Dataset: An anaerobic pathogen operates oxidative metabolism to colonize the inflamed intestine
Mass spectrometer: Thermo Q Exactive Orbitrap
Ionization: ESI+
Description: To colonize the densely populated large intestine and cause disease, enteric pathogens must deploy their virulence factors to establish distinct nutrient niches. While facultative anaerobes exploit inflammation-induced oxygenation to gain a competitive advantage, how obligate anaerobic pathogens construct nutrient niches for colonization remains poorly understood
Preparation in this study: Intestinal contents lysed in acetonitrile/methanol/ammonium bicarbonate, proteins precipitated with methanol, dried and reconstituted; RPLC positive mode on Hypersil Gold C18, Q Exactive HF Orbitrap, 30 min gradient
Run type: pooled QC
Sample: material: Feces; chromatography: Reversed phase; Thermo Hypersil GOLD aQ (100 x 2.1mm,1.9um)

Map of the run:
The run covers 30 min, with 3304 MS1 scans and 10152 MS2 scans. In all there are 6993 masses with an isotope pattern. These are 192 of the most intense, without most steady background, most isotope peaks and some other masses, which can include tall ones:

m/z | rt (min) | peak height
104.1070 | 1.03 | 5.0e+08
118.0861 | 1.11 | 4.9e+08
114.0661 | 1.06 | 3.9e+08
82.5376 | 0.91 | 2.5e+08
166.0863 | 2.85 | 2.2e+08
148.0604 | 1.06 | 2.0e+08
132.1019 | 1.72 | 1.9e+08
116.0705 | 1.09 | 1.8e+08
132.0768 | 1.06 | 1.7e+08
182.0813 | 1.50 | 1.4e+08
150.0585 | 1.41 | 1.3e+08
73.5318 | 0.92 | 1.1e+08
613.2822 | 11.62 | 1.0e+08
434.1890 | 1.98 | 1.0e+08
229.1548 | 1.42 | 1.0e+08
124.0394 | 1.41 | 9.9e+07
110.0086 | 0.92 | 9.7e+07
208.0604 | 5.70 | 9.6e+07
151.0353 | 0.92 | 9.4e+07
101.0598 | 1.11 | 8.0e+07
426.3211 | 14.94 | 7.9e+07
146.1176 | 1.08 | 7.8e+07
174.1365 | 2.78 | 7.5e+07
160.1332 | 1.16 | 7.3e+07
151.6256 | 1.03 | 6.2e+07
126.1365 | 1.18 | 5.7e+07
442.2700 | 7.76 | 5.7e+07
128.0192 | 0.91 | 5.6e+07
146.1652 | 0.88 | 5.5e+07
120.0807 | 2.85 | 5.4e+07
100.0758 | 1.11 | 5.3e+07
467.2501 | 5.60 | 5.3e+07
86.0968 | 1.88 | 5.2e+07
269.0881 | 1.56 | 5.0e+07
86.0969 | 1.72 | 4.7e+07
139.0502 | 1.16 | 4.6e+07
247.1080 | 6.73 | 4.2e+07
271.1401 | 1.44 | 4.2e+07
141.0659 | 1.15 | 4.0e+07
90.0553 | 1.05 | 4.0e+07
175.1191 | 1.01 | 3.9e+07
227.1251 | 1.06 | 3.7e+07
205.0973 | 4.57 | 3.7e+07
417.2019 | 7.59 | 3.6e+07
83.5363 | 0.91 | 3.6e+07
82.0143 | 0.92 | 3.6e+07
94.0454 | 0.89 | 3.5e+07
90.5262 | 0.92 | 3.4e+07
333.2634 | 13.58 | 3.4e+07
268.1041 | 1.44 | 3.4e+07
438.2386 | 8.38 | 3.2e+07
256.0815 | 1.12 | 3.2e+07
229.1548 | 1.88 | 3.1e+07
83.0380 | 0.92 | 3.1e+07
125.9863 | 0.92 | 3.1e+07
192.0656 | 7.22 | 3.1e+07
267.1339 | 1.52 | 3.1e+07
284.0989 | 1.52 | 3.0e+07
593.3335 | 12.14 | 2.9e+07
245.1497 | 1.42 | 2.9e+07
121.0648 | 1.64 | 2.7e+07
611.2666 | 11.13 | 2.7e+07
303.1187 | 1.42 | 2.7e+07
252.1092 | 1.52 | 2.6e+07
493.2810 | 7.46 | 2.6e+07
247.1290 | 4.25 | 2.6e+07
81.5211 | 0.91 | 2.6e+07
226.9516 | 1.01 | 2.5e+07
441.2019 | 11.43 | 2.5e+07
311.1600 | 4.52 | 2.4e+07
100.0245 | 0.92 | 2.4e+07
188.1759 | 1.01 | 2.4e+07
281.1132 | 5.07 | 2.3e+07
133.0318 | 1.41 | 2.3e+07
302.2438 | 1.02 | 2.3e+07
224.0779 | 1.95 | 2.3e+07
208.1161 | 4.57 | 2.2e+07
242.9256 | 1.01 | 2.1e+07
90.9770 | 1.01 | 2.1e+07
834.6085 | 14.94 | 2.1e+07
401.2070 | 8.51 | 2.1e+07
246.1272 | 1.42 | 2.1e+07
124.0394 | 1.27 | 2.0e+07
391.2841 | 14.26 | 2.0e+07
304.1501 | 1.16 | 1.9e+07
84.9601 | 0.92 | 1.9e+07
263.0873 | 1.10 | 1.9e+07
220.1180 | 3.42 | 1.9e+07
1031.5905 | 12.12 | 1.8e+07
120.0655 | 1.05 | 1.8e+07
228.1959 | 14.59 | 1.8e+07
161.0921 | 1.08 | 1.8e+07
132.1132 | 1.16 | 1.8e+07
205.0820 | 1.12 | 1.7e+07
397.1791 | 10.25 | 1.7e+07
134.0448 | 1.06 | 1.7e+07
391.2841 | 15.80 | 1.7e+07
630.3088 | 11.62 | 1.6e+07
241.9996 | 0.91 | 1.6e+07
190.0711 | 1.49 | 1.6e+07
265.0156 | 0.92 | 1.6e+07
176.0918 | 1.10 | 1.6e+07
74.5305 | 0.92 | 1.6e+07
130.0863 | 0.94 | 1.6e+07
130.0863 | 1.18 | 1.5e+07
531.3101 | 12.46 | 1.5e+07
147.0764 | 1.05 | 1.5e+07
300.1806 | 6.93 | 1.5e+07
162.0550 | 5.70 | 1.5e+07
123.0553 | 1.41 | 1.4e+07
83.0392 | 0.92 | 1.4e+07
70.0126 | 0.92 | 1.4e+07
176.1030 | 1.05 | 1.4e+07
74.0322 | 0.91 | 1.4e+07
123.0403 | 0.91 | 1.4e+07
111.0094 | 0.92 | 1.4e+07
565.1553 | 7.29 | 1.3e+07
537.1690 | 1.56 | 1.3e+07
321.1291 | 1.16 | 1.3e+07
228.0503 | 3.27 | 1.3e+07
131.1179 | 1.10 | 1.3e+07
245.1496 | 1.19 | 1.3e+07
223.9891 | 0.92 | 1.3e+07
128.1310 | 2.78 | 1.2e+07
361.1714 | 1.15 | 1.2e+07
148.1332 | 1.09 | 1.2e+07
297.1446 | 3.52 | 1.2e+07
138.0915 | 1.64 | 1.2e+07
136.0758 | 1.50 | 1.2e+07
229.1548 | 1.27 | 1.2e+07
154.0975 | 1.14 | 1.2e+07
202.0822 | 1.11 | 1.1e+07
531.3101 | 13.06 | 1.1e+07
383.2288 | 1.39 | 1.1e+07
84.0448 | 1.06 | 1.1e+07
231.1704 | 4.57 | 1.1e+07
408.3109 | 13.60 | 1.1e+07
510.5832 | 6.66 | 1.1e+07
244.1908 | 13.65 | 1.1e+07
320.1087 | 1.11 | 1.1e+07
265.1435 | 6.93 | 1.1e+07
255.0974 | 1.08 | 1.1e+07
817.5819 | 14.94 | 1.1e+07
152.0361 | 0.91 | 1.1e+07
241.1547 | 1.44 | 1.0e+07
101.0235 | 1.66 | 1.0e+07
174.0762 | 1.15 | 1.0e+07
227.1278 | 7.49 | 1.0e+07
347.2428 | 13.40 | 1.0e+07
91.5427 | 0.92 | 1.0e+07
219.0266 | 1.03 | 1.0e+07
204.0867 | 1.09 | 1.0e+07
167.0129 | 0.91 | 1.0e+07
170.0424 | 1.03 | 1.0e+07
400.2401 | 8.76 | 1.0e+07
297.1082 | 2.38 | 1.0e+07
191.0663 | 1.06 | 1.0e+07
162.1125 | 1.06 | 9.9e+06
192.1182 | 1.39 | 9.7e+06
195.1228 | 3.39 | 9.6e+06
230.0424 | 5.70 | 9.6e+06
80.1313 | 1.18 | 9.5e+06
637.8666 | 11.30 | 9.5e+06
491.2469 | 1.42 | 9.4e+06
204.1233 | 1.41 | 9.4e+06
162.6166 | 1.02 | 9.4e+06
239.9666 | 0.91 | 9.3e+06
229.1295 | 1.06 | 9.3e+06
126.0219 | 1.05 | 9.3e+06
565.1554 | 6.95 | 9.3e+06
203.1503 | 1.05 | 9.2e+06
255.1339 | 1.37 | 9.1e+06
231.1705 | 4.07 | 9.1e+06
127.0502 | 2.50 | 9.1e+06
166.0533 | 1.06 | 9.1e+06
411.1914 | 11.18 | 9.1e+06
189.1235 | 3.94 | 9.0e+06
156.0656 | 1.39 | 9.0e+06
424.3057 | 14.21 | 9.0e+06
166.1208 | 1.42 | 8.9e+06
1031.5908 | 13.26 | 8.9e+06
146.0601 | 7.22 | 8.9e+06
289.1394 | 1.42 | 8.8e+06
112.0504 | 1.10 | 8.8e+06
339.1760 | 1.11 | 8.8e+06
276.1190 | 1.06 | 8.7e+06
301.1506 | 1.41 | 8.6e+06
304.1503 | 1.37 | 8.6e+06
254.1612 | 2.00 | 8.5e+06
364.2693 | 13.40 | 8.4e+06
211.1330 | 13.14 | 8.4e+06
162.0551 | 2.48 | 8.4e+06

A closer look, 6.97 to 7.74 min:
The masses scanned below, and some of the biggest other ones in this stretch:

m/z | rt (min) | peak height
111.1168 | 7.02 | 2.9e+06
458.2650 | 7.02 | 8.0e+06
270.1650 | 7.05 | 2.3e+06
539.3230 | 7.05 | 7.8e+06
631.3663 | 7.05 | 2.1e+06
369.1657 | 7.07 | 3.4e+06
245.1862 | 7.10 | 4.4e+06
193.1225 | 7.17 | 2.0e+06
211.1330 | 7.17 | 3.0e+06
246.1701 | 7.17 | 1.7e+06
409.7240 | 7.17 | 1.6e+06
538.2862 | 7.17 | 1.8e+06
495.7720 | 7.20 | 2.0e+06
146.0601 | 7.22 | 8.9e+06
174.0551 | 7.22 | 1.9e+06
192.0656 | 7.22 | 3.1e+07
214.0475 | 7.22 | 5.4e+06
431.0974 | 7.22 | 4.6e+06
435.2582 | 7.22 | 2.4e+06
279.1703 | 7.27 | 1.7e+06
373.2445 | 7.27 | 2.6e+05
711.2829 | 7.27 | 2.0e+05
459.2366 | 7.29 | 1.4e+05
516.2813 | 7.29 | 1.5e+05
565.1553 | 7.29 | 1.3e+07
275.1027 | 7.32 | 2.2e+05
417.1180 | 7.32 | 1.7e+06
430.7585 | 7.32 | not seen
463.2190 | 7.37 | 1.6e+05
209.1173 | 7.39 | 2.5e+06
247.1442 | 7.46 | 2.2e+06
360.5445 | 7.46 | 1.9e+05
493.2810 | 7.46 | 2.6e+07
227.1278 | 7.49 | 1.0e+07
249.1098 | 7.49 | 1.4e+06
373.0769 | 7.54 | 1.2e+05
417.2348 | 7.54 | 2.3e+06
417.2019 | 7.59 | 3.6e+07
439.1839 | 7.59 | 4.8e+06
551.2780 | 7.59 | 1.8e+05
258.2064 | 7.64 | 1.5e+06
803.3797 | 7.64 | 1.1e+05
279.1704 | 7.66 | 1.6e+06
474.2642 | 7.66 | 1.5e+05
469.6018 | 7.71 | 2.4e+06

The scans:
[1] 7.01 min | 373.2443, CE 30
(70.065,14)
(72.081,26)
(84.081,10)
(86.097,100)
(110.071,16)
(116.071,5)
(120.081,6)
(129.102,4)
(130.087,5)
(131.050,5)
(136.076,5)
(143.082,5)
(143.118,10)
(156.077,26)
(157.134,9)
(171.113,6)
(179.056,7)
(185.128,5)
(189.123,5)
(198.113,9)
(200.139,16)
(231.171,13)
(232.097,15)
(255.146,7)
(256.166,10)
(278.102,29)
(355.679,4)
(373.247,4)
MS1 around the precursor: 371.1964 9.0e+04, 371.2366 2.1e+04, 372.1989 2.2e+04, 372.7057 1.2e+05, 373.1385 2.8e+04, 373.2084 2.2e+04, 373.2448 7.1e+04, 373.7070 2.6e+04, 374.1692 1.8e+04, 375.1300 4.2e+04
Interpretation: Likely formula C17H32N4O5 ([M+H]+, ion C17H33N4O5+). (p = 0.94).
Peak formulas, by exact mass:
- 70.065 C4H8N+
- 72.081 C4H10N+
- 84.081 C5H10N+
- 86.097 C5H12N+
- 110.071 C5H8N3+
- 116.071 C5H10NO2+
- 120.081 C8H10N+
- 129.102 C6H13N2O+
- 130.087 C6H12NO2+
- 131.050 C9H7O+
- 136.076 C8H10NO+
- 143.082 C6H11N2O2+
- 143.118 C7H15N2O+
- 156.077 C6H10N3O2+
- 157.134 C8H17N2O+
- 171.113 C8H15N2O2+
- 179.056 C7H7N4O2+
- 185.128 C9H17N2O2+ loss of C8H16N2O3
- 189.123 C8H17N2O3+ loss of C9H16N2O2
- 198.113 C10H16NO3+ loss of C7H17N3O2
- 200.139 C9H18N3O2+ loss of C8H15NO3
- 231.171 C11H23N2O3+ loss of C6H10N2O2
- 255.146 C11H19N4O3+ loss of C6H14O2
- 256.166 C12H22N3O3+ loss of C5H11NO2
- 373.247 C17H33N4O5+ precursor

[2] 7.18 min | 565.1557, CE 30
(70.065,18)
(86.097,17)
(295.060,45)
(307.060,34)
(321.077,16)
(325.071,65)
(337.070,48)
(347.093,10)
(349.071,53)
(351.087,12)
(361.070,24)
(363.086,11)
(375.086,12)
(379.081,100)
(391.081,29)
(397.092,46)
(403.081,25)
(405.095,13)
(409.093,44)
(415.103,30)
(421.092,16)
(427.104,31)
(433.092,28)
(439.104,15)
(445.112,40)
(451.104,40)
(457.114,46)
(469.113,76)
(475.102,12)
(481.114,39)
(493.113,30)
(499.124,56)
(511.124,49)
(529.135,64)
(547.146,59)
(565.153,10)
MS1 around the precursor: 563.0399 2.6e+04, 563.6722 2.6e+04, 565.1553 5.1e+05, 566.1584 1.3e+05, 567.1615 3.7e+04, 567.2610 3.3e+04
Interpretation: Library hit: Isoschaftoside; C26H28O14; [M+H]+; O=c1cc(-c2ccc(O)cc2)oc2c(C3OC(CO)C(O)C(O)C3O)c(O)c(C3OCC(O)C(O)C3O)c(O)c12. The spectrum does not separate it from Schaftoside (O=c1cc(-c2ccc(O)cc2)oc2c(C3OCC(O)C(O)C3O)c(O)c(C3OC(CO)C(O)C(O)C3O)c(O)c12).
Peak formulas, by exact mass:
- 295.060 C17H11O5+
- 307.060 C18H11O5+
- 321.077 C19H13O5+
- 325.071 C18H13O6+
- 337.070 C19H13O6+
- 351.087 C20H15O6+
- 397.092 C21H17O8+ loss of C5H12O6
- 403.081 C23H15O7+
- 421.092 C23H17O8+
- 433.092 C24H17O8+
- 439.104 C23H19O9+
- 451.104 C24H19O9+
- 457.114 C23H21O10+ loss of C3H8O4
- 469.113 C24H21O10+
- 475.102 C26H19O9+
- 481.114 C25H21O10+
- 493.113 C26H21O10+
- 499.124 C25H23O11+
- 511.124 C26H23O11+ loss of 3 H2O
- 529.135 C26H25O12+ loss of 2 H2O
- 547.146 C26H27O13+ loss of H2O
- 565.153 C26H29O14+ precursor

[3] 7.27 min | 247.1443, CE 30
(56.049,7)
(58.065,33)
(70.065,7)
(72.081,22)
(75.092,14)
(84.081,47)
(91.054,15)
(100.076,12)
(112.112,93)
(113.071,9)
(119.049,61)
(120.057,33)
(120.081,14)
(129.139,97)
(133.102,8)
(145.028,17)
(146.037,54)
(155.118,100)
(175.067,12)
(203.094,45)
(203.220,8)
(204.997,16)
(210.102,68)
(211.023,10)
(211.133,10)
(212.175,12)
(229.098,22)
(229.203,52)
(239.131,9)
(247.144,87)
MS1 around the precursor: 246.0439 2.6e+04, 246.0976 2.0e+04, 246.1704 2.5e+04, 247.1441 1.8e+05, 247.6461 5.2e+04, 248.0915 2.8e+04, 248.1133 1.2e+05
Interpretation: [M]+ of C14H19N2O2; best candidate, uncertain: Hypaphorine, C[N+](C)(C)C(Cc1c[nH]c2ccccc12)C(=O)O. The call may need more than this one scan. (p = 0.57).
Peak formulas, by exact mass:
- 56.049 C3H6N+ loss of C11H13NO2
- 58.065 C3H8N+ loss of C11H11NO2
- 70.065 C4H8N+ loss of C10H11NO2
- 72.081 C4H10N+ loss of C10H9NO2
- 75.092 C3H11N2+ loss of C11H8O2
- 84.081 C5H10N+ loss of C9H9NO2
- 91.054 C7H7+ loss of C7H12N2O2
- 100.076 C5H10NO+ loss of C9H9NO
- 112.112 C7H14N+ loss of C7H5NO2
- 113.071 C5H9N2O+ loss of C9H10O
- 119.049 C8H7O+ loss of C6H12N2O
- 120.057 C8H8O+•
- 120.081 C8H10N+ loss of C6H9NO2
- 133.102 C10H13+ loss of C4H6N2O2
- 145.028 C9H5O2+ loss of C5H14N2
- 146.037 C9H6O2+•
- 155.118 C8H15N2O+ loss of C6H4O
- 203.094 C12H13NO2+•
- 247.144 C14H19N2O2+ precursor
Ranked candidates for C14H19N2O2 [M]+:
- Hypaphorine, C[N+](C)(C)C(Cc1c[nH]c2ccccc12)C(=O)O, p=57%
- not listed, p=43%

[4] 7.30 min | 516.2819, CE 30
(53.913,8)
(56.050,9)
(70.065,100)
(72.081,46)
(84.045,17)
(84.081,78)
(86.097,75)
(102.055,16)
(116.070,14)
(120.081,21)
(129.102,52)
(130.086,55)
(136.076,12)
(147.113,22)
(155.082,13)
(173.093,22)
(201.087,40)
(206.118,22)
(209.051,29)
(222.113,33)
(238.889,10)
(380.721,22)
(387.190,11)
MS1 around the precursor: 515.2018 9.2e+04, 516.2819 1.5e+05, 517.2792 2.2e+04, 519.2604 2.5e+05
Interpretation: Small ions: 155.082 C7H11N2O2+, 147.113 C6H15N2O2+, 136.076 C8H10NO+, 130.086 C6H12NO2+, 129.102 C6H13N2O+, 120.081 C8H10N+, 116.070 C5H10NO2+, 102.055 C4H8NO2+, 84.081 C5H10N+, 72.081 C4H10N+, 70.065 C4H8N+, 56.050 C3H6N+. No formula scored well. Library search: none.

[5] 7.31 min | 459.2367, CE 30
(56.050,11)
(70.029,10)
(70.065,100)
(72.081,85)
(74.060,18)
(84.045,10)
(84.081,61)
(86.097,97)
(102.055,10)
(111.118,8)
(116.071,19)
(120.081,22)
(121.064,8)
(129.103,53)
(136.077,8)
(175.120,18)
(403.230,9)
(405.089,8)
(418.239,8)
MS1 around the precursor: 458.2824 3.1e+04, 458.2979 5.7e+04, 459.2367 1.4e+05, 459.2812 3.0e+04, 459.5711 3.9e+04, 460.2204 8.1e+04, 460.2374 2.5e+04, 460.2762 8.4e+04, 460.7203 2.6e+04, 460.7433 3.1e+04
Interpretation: Ranked ion formulas (unconfirmed): C20H36N4O6P+, score 0.72. If right, neutral C20H35N4O6P, [M+H]+. Assuming C20H36N4O6P+: fragment formulas: 175.120 C6H15N4O2+, 129.103 C6H13N2O+, 120.081 C8H10N+, 116.071 C5H10NO2+, 102.055 C4H8NO2+, 86.097 C5H12N+, 84.081 C5H10N+, 84.045 C4H6NO+, 74.060 C3H8NO+, 72.081 C4H10N+, 70.065 C4H8N+, 70.029 C3H4NO+, 56.050 C3H6N+. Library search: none.

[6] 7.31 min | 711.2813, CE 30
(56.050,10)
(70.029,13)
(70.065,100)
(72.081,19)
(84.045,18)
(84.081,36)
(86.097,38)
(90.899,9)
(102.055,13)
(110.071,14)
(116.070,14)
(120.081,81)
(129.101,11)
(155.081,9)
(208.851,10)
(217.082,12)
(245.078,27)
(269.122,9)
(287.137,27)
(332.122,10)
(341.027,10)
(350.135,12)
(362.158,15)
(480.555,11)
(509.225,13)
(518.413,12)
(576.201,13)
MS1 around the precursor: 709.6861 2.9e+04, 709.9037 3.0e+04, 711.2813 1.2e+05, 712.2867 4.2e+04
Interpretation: Small ions: 155.081 C7H11N2O2+, 120.081 C8H10N+, 116.070 C5H10NO2+, 110.071 C5H8N3+, 102.055 C4H8NO2+, 86.097 C5H12N+, 84.081 C5H10N+, 84.045 C4H6NO+, 72.081 C4H10N+, 70.065 C4H8N+, 70.029 C3H4NO+, 56.050 C3H6N+. No formula scored well. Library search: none.

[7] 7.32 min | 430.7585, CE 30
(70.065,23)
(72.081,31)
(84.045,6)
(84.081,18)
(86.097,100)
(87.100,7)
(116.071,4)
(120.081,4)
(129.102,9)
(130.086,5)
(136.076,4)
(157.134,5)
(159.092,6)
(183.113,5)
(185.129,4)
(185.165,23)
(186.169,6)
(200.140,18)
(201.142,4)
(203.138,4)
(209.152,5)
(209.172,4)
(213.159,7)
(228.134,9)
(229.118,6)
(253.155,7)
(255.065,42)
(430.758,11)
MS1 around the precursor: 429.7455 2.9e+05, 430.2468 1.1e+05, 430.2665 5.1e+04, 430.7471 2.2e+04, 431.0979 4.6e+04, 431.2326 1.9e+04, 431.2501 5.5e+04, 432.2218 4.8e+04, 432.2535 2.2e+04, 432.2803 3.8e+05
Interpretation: Small ions: 159.092 C10H11N2+, 157.134 C8H17N2O+, 130.086 C6H12NO2+, 129.102 C6H13N2O+, 86.097 C5H12N+, 84.081 C5H10N+, 84.045 C4H6NO+, 72.081 C4H10N+, 70.065 C4H8N+. No formula scored well. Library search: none.

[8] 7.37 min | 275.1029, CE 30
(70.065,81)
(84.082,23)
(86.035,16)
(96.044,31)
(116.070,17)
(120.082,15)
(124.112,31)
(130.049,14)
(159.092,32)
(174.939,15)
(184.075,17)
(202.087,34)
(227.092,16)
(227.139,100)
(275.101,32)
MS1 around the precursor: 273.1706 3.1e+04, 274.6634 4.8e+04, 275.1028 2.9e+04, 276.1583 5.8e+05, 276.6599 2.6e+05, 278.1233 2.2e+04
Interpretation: Likely formula C14H14N2O4 ([M+H]+, ion C14H15N2O4+). A better scan would help confirm this. (p = 0.92) The spectrum may be mixed.
Peak formulas, by exact mass:
- 70.065 C4H8N+
- 84.082 C5H10N+ loss of C9H5NO4
- 96.044 C5H6NO+ loss of C9H9NO3
- 116.070 C5H10NO2+ loss of C9H5NO2
- 130.049 C5H8NO3+ loss of C9H7NO
- 159.092 C10H11N2+ loss of C4H4O4
- 184.075 C12H10NO+ loss of C2H5NO3
- 202.087 C12H12NO2+ loss of C2H3NO2
- 275.101 C14H15N2O4+ precursor
Ranked candidates for C14H14N2O4 [M+H]+:
- CC1(C(=O)O)NC(C(=O)O)Cc2c1[nH]c1ccccc21, p=28%
- O=C(O)CC1NC(C(=O)O)Cc2c1[nH]c1ccccc21 (in silico), p=8%
- not listed, p=64%

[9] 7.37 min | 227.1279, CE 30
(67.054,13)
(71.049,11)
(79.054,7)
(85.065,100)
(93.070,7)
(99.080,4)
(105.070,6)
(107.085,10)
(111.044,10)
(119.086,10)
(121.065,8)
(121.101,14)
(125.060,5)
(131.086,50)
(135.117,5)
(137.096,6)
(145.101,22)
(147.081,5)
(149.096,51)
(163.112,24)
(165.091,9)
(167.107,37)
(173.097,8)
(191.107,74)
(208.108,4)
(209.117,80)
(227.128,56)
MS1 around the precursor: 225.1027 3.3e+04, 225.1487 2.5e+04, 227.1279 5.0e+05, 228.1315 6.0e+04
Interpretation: Formula C12H18O4, ion [M+H]+. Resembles 12-hydroxyjasmonic acid (O=C(O)CC1CCC(=O)C1CC=CCCO) but not peak for peak; possibly an isomer.
Peak formulas, by exact mass:
- 67.054 C5H7+ loss of C7H12O4
- 71.049 C4H7O+ loss of C8H12O3
- 79.054 C6H7+ loss of C6H12O4
- 85.065 C5H9O+ loss of C7H10O3
- 93.070 C7H9+ loss of C5H10O4
- 105.070 C8H9+ loss of C4H10O4
- 111.044 C6H7O2+ loss of C6H12O2
- 119.086 C9H11+ loss of C3H8O4
- 125.060 C7H9O2+ loss of C5H10O2
- 131.086 C10H11+
- 137.096 C9H13O+ loss of C3H6O3
- 145.101 C11H13+
- 147.081 C10H11O+
- 149.096 C10H13O+ loss of C2H6O3
- 163.112 C11H15O+ loss of CH2O2 + H2O
- 165.091 C10H13O2+ loss of C2H6O2
- 167.107 C10H15O2+ loss of C2H4O2
- 173.097 C12H13O+ loss of 3 H2O
- 191.107 C12H15O2+ loss of 2 H2O
- 209.117 C12H17O3+ loss of H2O
- 227.128 C12H19O4+ precursor

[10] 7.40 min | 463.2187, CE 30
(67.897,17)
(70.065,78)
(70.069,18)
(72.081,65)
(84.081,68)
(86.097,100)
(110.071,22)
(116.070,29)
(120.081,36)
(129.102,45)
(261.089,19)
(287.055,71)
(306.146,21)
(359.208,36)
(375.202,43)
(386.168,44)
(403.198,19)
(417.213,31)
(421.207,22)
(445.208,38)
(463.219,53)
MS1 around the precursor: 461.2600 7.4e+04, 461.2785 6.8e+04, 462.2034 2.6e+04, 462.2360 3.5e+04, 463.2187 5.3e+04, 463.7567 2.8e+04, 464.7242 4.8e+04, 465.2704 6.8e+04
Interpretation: Ion formula probably C25H32N2NaO5+. This ion alone may not settle the call. (p = 0.66).
Peak formulas, by exact mass:
- 70.065 C4H8N+
- 72.081 C4H10N+
- 84.081 C5H10N+
- 86.097 C5H12N+
- 116.070 C5H10NO2+
- 120.081 C8H10N+
- 129.102 C6H13N2O+
- 261.089 C16H14NaO2+
- 306.146 C18H21NNaO2+ loss of C7H11NO3
- 359.208 C21H29NO4+•
- 463.219 C25H32N2NaO5+ precursor

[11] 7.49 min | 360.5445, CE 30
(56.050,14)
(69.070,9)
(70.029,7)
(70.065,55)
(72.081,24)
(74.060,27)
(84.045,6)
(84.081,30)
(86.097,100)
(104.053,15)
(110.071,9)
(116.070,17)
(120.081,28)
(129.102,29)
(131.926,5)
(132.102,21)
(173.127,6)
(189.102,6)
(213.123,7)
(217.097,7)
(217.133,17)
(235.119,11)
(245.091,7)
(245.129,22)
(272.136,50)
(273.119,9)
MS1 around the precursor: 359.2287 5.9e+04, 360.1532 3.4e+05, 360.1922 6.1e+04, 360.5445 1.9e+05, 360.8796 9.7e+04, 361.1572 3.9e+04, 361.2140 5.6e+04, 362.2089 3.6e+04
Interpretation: Small ions: 132.102 C6H14NO2+, 129.102 C6H13N2O+, 120.081 C8H10N+, 116.070 C5H10NO2+, 110.071 C5H8N3+, 86.097 C5H12N+, 84.081 C5H10N+, 84.045 C4H6NO+, 74.060 C3H8NO+, 72.081 C4H10N+, 70.065 C4H8N+, 70.029 C3H4NO+, 69.070 C5H9+, 56.050 C3H6N+. No formula scored well. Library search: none. The spectrum may be mixed.

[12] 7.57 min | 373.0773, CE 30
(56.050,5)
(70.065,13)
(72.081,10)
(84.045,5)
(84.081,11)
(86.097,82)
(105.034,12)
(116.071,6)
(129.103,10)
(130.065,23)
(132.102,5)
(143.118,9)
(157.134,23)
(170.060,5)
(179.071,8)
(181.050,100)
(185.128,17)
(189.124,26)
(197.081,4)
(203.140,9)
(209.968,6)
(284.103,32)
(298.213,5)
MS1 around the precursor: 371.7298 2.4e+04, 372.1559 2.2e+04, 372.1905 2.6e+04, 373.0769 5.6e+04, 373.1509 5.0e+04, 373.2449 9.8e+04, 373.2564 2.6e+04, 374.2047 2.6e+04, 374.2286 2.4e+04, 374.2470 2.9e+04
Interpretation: Small ions: 157.134 C8H17N2O+, 143.118 C7H15N2O+, 130.065 C9H8N+, 129.103 C6H13N2O+, 116.071 C5H10NO2+, 86.097 C5H12N+, 84.081 C5H10N+, 84.045 C4H6NO+, 72.081 C4H10N+, 70.065 C4H8N+. No formula scored well. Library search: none. The spectrum may be mixed.

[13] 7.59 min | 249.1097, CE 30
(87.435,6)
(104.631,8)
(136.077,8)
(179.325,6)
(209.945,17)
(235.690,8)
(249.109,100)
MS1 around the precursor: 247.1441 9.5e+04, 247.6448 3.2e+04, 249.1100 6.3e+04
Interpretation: This mass peaks at the same time as that of scan 9, and together they fit one molecule, C12H18O4, as [M+H]+ there and [M+Na]+ here. The ion is then C12H18NaO4+.

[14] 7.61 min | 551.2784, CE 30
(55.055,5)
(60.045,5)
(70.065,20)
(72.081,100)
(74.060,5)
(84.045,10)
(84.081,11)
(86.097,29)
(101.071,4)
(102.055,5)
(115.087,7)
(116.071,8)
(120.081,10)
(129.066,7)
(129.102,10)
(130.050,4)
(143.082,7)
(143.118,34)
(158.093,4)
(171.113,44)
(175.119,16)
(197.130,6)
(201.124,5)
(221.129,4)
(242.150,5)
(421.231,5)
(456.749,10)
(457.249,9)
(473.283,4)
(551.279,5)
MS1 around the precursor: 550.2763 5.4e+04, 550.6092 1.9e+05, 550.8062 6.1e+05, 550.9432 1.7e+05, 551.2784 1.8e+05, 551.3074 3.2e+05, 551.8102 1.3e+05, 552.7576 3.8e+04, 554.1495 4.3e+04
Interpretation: Small ions: 171.113 C8H15N2O2+, 143.118 C7H15N2O+, 143.082 C6H11N2O2+, 129.102 C6H13N2O+, 129.066 C5H9N2O2+, 120.081 C8H10N+, 116.071 C5H10NO2+, 115.087 C5H11N2O+, 102.055 C4H8NO2+, 86.097 C5H12N+, 84.081 C5H10N+, 84.045 C4H6NO+, 74.060 C3H8NO+, 72.081 C4H10N+, 70.065 C4H8N+, 60.045 C2H6NO+. No formula scored well. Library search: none. The spectrum may be mixed.

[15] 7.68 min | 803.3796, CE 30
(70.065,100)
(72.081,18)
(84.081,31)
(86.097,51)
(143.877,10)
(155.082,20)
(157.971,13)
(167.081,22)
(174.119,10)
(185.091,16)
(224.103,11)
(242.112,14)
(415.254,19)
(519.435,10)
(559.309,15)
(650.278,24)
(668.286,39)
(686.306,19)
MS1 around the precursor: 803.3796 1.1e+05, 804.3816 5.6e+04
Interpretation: Small ions: 167.081 C8H11N2O2+, 155.082 C7H11N2O2+, 86.097 C5H12N+, 84.081 C5H10N+, 72.081 C4H10N+, 70.065 C4H8N+. No formula scored well. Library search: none.

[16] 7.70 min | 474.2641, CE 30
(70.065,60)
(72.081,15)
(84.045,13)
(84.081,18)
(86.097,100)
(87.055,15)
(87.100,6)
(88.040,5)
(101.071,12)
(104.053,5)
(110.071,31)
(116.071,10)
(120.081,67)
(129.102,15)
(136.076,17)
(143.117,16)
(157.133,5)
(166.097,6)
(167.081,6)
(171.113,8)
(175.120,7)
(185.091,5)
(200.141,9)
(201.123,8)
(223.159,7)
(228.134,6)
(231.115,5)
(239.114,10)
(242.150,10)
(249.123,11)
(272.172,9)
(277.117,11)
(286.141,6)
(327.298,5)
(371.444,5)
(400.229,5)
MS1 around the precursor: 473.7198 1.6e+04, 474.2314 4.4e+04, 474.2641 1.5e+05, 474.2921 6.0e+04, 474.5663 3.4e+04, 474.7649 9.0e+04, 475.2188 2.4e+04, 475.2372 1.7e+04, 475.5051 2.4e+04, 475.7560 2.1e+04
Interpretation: Small ions: 171.113 C8H15N2O2+, 166.097 C8H12N3O+, 136.076 C8H10NO+, 129.102 C6H13N2O+, 120.081 C8H10N+, 116.071 C5H10NO2+, 110.071 C5H8N3+, 101.071 C4H9N2O+, 88.040 C3H6NO2+, 87.055 C3H7N2O+, 86.097 C5H12N+, 84.081 C5H10N+, 84.045 C4H6NO+, 72.081 C4H10N+, 70.065 C4H8N+. No formula scored well. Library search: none. The spectrum may be mixed.

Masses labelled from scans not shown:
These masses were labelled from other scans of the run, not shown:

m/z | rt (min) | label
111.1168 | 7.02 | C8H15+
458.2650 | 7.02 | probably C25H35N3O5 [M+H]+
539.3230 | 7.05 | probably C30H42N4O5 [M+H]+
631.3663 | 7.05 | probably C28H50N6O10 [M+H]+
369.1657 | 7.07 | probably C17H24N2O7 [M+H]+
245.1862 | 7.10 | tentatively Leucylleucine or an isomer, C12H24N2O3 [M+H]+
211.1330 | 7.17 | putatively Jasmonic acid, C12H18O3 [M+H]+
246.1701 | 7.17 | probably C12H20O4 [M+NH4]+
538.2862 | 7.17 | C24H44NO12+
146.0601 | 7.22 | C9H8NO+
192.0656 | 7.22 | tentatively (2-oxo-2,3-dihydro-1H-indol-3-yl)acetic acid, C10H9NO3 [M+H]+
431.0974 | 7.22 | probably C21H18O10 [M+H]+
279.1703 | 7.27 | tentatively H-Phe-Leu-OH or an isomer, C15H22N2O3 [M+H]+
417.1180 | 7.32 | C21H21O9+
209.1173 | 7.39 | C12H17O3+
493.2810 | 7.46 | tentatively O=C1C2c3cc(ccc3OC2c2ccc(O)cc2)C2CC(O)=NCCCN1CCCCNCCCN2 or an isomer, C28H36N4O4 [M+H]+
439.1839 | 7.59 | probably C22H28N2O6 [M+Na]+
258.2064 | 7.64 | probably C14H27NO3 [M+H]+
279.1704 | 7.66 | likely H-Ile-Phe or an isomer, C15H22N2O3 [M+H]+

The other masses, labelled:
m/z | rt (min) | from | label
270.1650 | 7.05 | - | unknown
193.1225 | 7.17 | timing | probably [M+H-H2O]+ of the molecule that gives 211.1330 (putatively Jasmonic acid)
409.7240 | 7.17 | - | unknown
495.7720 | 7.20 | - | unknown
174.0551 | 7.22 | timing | probably [M+H-H2O]+ of the molecule that gives 192.0656 (tentatively (2-oxo-2,3-dihydro-1H-indol-3-yl)acetic acid)
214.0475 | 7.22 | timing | probably [M+Na]+ of the molecule that gives 192.0656 (tentatively (2-oxo-2,3-dihydro-1H-indol-3-yl)acetic acid)
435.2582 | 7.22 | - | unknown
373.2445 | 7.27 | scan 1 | probably C17H32N4O5 [M+H]+
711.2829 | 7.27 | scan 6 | unknown
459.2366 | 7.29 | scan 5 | unknown
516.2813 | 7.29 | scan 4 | unknown
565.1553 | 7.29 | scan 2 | putatively Isoschaftoside or an isomer, C26H28O14 [M+H]+
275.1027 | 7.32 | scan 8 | probably C14H14N2O4 [M+H]+ (the spectrum may be mixed)
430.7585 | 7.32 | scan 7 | unknown
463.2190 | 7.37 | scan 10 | tentatively C25H32N2NaO5+
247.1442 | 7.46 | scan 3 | tentatively Hypaphorine, C14H19N2O2 [M]+
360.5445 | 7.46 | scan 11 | unknown
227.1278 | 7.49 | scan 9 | tentatively 12-hydroxyjasmonic acid or an isomer, C12H18O4 [M+H]+
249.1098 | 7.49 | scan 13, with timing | probably [M+Na]+ of the molecule that gives 227.1278 (tentatively 12-hydroxyjasmonic acid or an isomer)
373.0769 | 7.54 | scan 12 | unknown
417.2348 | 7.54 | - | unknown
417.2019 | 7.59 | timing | probably [M+H]+ of the molecule that gives 439.1839 (C22H28N2O6)
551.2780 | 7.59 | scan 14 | unknown
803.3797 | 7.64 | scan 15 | unknown
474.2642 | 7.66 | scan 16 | unknown
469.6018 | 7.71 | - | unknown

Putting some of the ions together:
- At 7.17 min, 2 masses probably come from one molecule, putatively Jasmonic acid (C12H18O3): 211.1330 [M+H]+ and 193.1225 [M+H-H2O]+.
- At 7.22 min, 3 masses probably come from one molecule, tentatively (2-oxo-2,3-dihydro-1H-indol-3-yl)acetic acid (C10H9NO3): 192.0656 [M+H]+, 214.0475 [M+Na]+ and 174.0551 [M+H-H2O]+.
- At 7.49 min, 2 masses probably come from one molecule, tentatively 12-hydroxyjasmonic acid or an isomer (C12H18O4): 227.1278 [M+H]+ and 249.1098 [M+Na]+.
- At 7.59 min, 2 masses probably come from one molecule, C22H28N2O6: 439.1839 [M+Na]+ and 417.2019 [M+H]+.